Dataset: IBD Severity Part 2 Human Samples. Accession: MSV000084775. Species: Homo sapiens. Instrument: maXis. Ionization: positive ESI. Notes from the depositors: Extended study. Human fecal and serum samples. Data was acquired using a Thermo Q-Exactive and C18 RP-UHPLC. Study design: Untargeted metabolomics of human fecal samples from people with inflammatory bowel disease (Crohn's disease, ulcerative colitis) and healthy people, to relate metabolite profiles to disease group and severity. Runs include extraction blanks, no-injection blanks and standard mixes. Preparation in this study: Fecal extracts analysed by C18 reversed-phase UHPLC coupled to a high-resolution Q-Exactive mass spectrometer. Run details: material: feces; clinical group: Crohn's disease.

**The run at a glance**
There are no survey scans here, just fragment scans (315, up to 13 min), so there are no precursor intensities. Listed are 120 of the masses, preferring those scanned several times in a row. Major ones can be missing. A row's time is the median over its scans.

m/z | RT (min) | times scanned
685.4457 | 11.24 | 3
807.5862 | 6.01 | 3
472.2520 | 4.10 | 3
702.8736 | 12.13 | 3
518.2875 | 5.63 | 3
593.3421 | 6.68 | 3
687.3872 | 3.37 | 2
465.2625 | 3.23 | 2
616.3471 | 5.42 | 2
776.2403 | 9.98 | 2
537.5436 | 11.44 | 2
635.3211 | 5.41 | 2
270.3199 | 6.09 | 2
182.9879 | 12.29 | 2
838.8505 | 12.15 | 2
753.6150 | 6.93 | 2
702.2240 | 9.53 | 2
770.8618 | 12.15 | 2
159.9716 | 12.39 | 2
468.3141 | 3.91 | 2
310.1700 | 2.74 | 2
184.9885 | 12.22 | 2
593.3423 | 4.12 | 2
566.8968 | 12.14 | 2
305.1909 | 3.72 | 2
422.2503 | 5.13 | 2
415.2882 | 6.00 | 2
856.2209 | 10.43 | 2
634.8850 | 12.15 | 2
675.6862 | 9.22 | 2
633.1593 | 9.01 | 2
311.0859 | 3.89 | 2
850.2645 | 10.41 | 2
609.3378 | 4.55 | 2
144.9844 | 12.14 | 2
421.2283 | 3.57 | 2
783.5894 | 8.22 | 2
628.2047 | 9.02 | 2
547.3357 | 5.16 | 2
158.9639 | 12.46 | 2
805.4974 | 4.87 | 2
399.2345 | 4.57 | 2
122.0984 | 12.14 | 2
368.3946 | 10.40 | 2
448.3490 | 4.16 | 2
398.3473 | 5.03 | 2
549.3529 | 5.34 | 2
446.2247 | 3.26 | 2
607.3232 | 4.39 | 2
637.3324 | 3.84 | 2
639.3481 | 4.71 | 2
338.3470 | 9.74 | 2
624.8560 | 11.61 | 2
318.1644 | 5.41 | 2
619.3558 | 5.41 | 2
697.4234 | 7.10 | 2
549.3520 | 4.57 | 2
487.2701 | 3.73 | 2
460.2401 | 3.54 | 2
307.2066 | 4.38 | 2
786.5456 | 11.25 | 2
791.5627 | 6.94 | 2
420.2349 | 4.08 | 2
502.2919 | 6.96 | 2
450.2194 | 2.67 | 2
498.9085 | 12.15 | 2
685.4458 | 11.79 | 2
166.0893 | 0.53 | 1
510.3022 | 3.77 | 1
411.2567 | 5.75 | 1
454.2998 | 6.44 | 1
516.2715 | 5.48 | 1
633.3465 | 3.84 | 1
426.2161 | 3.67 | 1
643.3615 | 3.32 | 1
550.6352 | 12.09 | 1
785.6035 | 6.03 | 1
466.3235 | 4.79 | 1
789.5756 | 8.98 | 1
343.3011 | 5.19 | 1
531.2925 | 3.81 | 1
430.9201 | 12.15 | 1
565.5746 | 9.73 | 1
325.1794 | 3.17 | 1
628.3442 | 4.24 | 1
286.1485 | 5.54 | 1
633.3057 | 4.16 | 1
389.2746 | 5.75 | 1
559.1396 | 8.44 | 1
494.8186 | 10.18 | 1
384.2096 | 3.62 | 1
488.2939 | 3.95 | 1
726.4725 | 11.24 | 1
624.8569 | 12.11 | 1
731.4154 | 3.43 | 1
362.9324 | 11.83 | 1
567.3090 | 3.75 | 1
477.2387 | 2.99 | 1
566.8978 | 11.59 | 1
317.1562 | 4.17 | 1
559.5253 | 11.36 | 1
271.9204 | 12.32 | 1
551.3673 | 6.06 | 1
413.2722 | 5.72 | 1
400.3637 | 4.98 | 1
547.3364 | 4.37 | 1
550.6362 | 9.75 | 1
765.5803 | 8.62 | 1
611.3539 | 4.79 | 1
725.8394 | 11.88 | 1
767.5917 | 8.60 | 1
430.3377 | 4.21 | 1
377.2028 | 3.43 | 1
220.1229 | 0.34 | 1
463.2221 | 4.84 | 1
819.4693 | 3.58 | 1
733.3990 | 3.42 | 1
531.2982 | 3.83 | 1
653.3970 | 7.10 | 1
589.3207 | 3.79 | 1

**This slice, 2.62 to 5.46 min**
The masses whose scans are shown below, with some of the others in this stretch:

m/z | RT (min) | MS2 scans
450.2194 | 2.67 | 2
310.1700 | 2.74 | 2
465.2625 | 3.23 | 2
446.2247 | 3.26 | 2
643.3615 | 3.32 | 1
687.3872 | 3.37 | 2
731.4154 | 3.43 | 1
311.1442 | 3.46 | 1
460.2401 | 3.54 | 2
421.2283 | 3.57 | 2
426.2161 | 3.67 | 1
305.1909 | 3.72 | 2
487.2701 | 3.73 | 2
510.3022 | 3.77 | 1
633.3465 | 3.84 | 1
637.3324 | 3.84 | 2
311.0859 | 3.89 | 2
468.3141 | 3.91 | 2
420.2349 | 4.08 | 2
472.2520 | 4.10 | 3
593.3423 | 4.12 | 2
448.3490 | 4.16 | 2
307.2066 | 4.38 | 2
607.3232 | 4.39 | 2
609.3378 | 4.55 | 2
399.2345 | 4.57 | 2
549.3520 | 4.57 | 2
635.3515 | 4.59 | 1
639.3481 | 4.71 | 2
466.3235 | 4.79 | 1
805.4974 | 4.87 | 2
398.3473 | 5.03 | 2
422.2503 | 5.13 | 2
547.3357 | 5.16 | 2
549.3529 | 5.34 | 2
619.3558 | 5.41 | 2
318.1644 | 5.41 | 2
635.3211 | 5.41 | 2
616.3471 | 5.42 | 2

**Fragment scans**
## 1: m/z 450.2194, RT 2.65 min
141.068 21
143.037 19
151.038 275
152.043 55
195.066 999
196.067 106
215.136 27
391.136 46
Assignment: Ion C23H32NO8+, likely [M]+ of C23H32NO8; structure open. (p = 0.85). Likely class: Benzene and substituted derivatives.
Annotated peaks: 151.038 = C8H7O3+ | 195.066 = C10H11O4+ | 391.136 = C20H23O8+ loss of C3H9N
Ranked candidates for C23H32NO8 [M]+: 0.20 COc1cc(C(O)C(CO)Oc2ccc(C(=O)OCC[N+](C)(C)C)cc2OC)ccc1O (in silico) | 0.80 something else

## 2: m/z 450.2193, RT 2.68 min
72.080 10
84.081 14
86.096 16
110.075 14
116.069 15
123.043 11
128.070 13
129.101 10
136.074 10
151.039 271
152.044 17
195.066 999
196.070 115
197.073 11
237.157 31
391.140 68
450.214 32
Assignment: Ion C23H32NO8+, likely [M]+ of C23H32NO8; structure open. (p = 0.85). Likely class: Benzene and substituted derivatives.
Annotated peaks: 151.039 = C8H7O3+ | 195.066 = C10H11O4+ | 391.140 = C20H23O8+ loss of C3H9N | 450.214 = precursor
Ranked candidates for C23H32NO8 [M]+: 0.20 COc1cc(C(O)C(CO)Oc2ccc(C(=O)OCC[N+](C)(C)C)cc2OC)ccc1O (in silico) | 0.80 something else

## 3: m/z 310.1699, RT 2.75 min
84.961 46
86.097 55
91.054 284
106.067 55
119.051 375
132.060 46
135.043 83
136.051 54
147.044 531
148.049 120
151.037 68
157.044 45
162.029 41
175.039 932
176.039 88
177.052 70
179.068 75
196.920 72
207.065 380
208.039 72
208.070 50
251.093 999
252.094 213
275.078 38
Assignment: Likely Sinapine, COc1cc(C=CC(=O)OCC[N+](C)(C)C)cc(OC)c1O (C16H24NO5, [M]+). A better scan would help confirm this. (p = 0.74).
Annotated peaks: 86.097 = C5H12N+ | 91.054 = C7H7+ benzyl/tropylium | 135.043 = C8H7O2+ | 147.044 = C9H7O2+ coumaroyl acylium | 151.037 = C8H7O3+ | 177.052 = C10H9O3+ feruloyl acylium | 179.068 = C10H11O3+ (*C=Cc1cc(OC)c(O)c(OC)c1) | 207.065 = C11H11O4+ (*C(=O)C=Cc1cc(OC)c(O)c(OC)c1) | 251.093 = C13H15O5+ (*CCOC(=O)C=Cc1cc(OC)c(O)c(OC)c1)
Ranked candidates for C16H24NO5 [M]+: 0.74 Sinapine, COc1cc(C=CC(=O)OCC[N+](C)(C)C)cc(OC)c1O | 0.26 something else

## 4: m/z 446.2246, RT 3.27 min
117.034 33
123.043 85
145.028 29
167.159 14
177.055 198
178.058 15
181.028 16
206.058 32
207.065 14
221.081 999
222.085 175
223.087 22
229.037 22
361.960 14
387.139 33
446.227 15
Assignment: Best ion formula, uncertain: C24H32NO7+. (p = 0.73).
Annotated peaks: 123.043 = C7H7O2+ | 177.055 = C10H9O3+ | 221.081 = C12H13O4+

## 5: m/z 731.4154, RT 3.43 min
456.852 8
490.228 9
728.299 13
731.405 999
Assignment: Best ion formula, uncertain: C31H64NaO17+. Another ion of the same compound would help confirm this.

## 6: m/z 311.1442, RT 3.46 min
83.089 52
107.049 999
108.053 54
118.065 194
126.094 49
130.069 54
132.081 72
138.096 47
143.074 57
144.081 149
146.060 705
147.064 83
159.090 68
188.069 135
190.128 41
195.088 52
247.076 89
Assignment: Ion C18H19N2O3+, likely [M+H]+ of C18H18N2O3; structure open. (p = 0.97).
Annotated peaks: 107.049 = C7H7O+ | 118.065 = C8H8N+ | 132.081 = C9H10N+ | 144.081 = C10H10N+ | 146.060 = C9H8NO+ | 159.090 = C10H11N2+ | 188.069 = C11H10NO2+ | 247.076 = C17H11O2+

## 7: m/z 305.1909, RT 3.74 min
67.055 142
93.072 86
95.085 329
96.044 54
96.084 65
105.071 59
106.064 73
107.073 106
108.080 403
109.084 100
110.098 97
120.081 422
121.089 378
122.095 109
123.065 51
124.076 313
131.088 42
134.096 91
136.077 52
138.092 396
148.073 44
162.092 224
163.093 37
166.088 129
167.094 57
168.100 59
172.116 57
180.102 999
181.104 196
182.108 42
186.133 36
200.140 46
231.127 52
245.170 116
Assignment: Best ion formula, uncertain: C17H25N2O3+. (p = 0.66).
Annotated peaks: 67.055 = C5H7+ | 95.085 = C7H11+ | 96.044 = C5H6NO+ | 105.071 = C8H9+ | 106.064 = C7H8N+ | 108.080 = C7H10N+ | 120.081 = C8H10N+ | 122.095 = C8H12N+ | 124.076 = C7H10NO+ | 134.096 = C9H12N+ | 136.077 = C8H10NO+ | 138.092 = C8H12NO+ | 148.073 = C9H10NO+ | 162.092 = C10H12NO+ | 168.100 = C9H14NO2+ | 180.102 = C10H14NO2+

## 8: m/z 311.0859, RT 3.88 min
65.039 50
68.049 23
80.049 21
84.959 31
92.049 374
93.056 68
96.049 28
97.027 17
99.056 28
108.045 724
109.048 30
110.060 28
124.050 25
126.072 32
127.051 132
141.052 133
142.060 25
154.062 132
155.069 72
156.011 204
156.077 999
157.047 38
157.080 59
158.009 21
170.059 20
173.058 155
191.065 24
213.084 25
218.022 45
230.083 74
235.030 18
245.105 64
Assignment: Tentatively Sulfadimethoxine, COc1cc(NS(=O)(=O)c2ccc(N)cc2)nc(OC)n1 (C12H14N4O4S, [M+H]+). A better scan would help confirm this. (p = 0.63).
Annotated peaks: 65.039 = C5H5+ | 92.049 = C6H6N+ | 108.045 = C6H6NO+ | 127.051 = C5H7N2O2+ | 155.069 = C8H11O3+ | 156.011 = C6H6NO2S+ | 156.077 = C6H10N3O2+ | 218.022 = C6H8N3O4S+ loss of C6H7N | 245.105 = C12H13N4O2+ loss of H2O2S
Ranked candidates for C12H14N4O4S [M+H]+: 0.63 Sulfadimethoxine, COc1cc(NS(=O)(=O)c2ccc(N)cc2)nc(OC)n1 | 0.06 Sulfadoxine, COc1ncnc(NS(=O)(=O)c2ccc(N)cc2)c1OC | 0.05 sulphamoprine, COc1cc(OC)nc(NS(=O)(=O)c2ccc(N)cc2)n1 | 0.26 something else

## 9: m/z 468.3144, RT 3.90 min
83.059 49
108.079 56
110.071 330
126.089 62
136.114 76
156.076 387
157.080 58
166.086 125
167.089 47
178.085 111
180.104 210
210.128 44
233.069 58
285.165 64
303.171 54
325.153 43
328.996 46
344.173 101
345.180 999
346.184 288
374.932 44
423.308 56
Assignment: Best ion formula, uncertain: C24H42N3O6+. A better scan would help confirm this. Some main peaks are unassigned, so the spectrum may be mixed.

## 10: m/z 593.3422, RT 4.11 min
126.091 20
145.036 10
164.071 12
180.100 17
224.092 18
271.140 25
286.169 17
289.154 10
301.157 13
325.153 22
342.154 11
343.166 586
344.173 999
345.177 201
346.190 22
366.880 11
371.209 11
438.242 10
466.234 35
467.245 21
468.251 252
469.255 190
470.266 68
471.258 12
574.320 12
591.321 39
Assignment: Ion C33H45N4O6+, likely [M+H]+ of C33H44N4O6; structure open. (p = 0.87). Likely class: Tetrapyrroles and derivatives.
Annotated peaks: 344.173 = C22H22N3O+ | 469.255 = C28H37O6+
Ranked candidates for C33H44N4O6 [M+H]+: 0.12 CCC1=C(C)C(=O)NC1CC1=NC(=Cc2[nH]c(CC3NC(=O)C(CC)C3C)c(C)c2CCC(=O)O)C(CCC(=O)O)=C1C (in silico) | 0.04 CCC=C(C)C(Cc1[nH]c(C=C2N=C(CC3NC(=O)C(C)=C3CC)C(C)=C2CCC(=O)O)c(CCC(=O)O)c1C)NC=O | 0.84 something else

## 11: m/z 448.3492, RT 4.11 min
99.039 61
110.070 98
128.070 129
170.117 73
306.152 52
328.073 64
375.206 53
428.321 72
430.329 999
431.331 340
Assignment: Best ion formula, uncertain: C27H46NO4+. A better scan would help confirm this. (p = 0.80).
Annotated peaks: 128.070 = C6H10NO2+ | 170.117 = C9H16NO2+ | 430.329 = C27H44NO3+ loss of H2O

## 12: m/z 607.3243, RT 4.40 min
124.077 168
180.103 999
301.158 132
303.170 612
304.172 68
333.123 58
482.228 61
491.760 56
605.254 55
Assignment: Ion C33H43N4O7+, likely [M+H]+ of C33H42N4O7; structure open. (p = 0.88). Likely class: Tetrapyrroles and derivatives.
Annotated peaks: 180.103 = C10H14NO2+ | 301.158 = C22H21O+

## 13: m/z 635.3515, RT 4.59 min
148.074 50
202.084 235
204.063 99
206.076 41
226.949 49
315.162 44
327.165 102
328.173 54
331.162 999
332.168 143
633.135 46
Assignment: Best ion formula, uncertain: C33H48N4NaO7+. Another ion of the same compound would help confirm this. (p = 0.53)

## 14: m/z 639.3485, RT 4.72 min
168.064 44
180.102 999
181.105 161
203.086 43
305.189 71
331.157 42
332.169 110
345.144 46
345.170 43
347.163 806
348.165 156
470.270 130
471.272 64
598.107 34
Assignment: Ion C34H47N4O8+, likely [M+H]+ of C34H46N4O8; structure open. A better scan would help confirm this. (p = 0.72).
Annotated peaks: 168.064 = C8H10NO3+ | 180.102 = C10H14NO2+ | 203.086 = C16H11+ | 305.189 = C22H25O+ | 332.169 = C15H26NO7+ | 347.163 = C23H23O3+

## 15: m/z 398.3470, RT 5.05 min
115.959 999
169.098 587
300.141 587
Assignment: Best ion formula, uncertain: C27H44NO+. A better scan would help confirm this.

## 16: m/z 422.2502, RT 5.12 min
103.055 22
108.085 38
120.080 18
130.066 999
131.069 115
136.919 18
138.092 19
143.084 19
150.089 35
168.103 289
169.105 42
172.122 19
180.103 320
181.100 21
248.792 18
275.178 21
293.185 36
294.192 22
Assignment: Ion C25H32N3O3+, likely [M+H]+ of C25H31N3O3; structure open. (p = 0.90).
Annotated peaks: 130.066 = C9H8N+ | 168.103 = C9H14NO2+ | 180.103 = C10H14NO2+

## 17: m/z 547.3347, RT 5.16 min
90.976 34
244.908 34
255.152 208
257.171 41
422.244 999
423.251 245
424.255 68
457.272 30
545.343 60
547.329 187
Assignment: Ion C32H43N4O4+, likely [M+H]+ of C32H42N4O4; structure open. (p = 0.79). Likely class: Tetrapyrroles and derivatives.
Annotated peaks: 257.171 = C14H25O4+ | 547.329 = precursor

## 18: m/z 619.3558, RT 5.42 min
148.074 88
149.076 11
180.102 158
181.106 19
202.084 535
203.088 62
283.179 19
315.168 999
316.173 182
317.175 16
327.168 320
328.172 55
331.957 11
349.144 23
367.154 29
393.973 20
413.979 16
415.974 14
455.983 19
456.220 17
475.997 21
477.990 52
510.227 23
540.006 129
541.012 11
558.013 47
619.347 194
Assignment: Likely Stercobilinogen, CCC1C(=O)NC(Cc2[nH]c(Cc3[nH]c(CC4NC(=O)C(C)C4CC)c(C)c3CCC(=O)O)c(CCC(=O)O)c2C)C1C (C33H48N4O6, [M+Na]+). (p = 0.71).
Annotated peaks: 180.102 = C10H14NO2+ | 619.347 = precursor
Ranked candidates for C33H48N4O6 [M+Na]+: 0.71 Stercobilinogen, CCC1C(=O)NC(Cc2[nH]c(Cc3[nH]c(CC4NC(=O)C(C)C4CC)c(C)c3CCC(=O)O)c(CCC(=O)O)c2C)C1C | 0.29 something else

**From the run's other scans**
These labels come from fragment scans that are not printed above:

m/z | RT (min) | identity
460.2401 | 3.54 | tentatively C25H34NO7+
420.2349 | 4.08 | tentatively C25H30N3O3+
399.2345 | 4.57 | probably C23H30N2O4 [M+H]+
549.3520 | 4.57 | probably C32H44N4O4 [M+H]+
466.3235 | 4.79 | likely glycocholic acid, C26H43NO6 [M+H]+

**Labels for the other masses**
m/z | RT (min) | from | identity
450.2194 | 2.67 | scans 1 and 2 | probably C23H32NO8 [M]+
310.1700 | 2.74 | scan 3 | likely Sinapine, C16H24NO5 [M]+
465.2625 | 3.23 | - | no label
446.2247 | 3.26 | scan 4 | tentatively C24H32NO7+
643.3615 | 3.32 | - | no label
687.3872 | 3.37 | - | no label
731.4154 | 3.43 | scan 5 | tentatively C31H64NaO17+
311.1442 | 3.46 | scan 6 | probably C18H18N2O3 [M+H]+
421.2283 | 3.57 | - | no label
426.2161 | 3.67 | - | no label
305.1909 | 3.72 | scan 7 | tentatively C17H25N2O3+
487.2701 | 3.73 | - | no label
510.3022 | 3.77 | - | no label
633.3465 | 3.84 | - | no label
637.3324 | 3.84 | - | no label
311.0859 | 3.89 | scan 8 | tentatively Sulfadimethoxine, C12H14N4O4S [M+H]+, often an added standard
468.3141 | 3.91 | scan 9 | tentatively C24H42N3O6+ (the spectrum may be mixed)
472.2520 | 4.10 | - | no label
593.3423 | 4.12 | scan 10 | probably C33H44N4O6 [M+H]+
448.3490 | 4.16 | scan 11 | tentatively C27H46NO4+
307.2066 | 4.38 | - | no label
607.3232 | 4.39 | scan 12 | probably C33H42N4O7 [M+H]+
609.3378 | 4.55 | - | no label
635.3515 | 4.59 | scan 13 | tentatively C33H48N4NaO7+
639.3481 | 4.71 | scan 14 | probably C34H46N4O8 [M+H]+
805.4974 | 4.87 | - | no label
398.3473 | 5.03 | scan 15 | tentatively C27H44NO+
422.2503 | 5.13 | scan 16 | probably C25H31N3O3 [M+H]+
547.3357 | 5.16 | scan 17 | probably C32H42N4O4 [M+H]+
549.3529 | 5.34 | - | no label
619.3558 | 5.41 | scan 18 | likely Stercobilinogen, C33H48N4O6 [M+Na]+
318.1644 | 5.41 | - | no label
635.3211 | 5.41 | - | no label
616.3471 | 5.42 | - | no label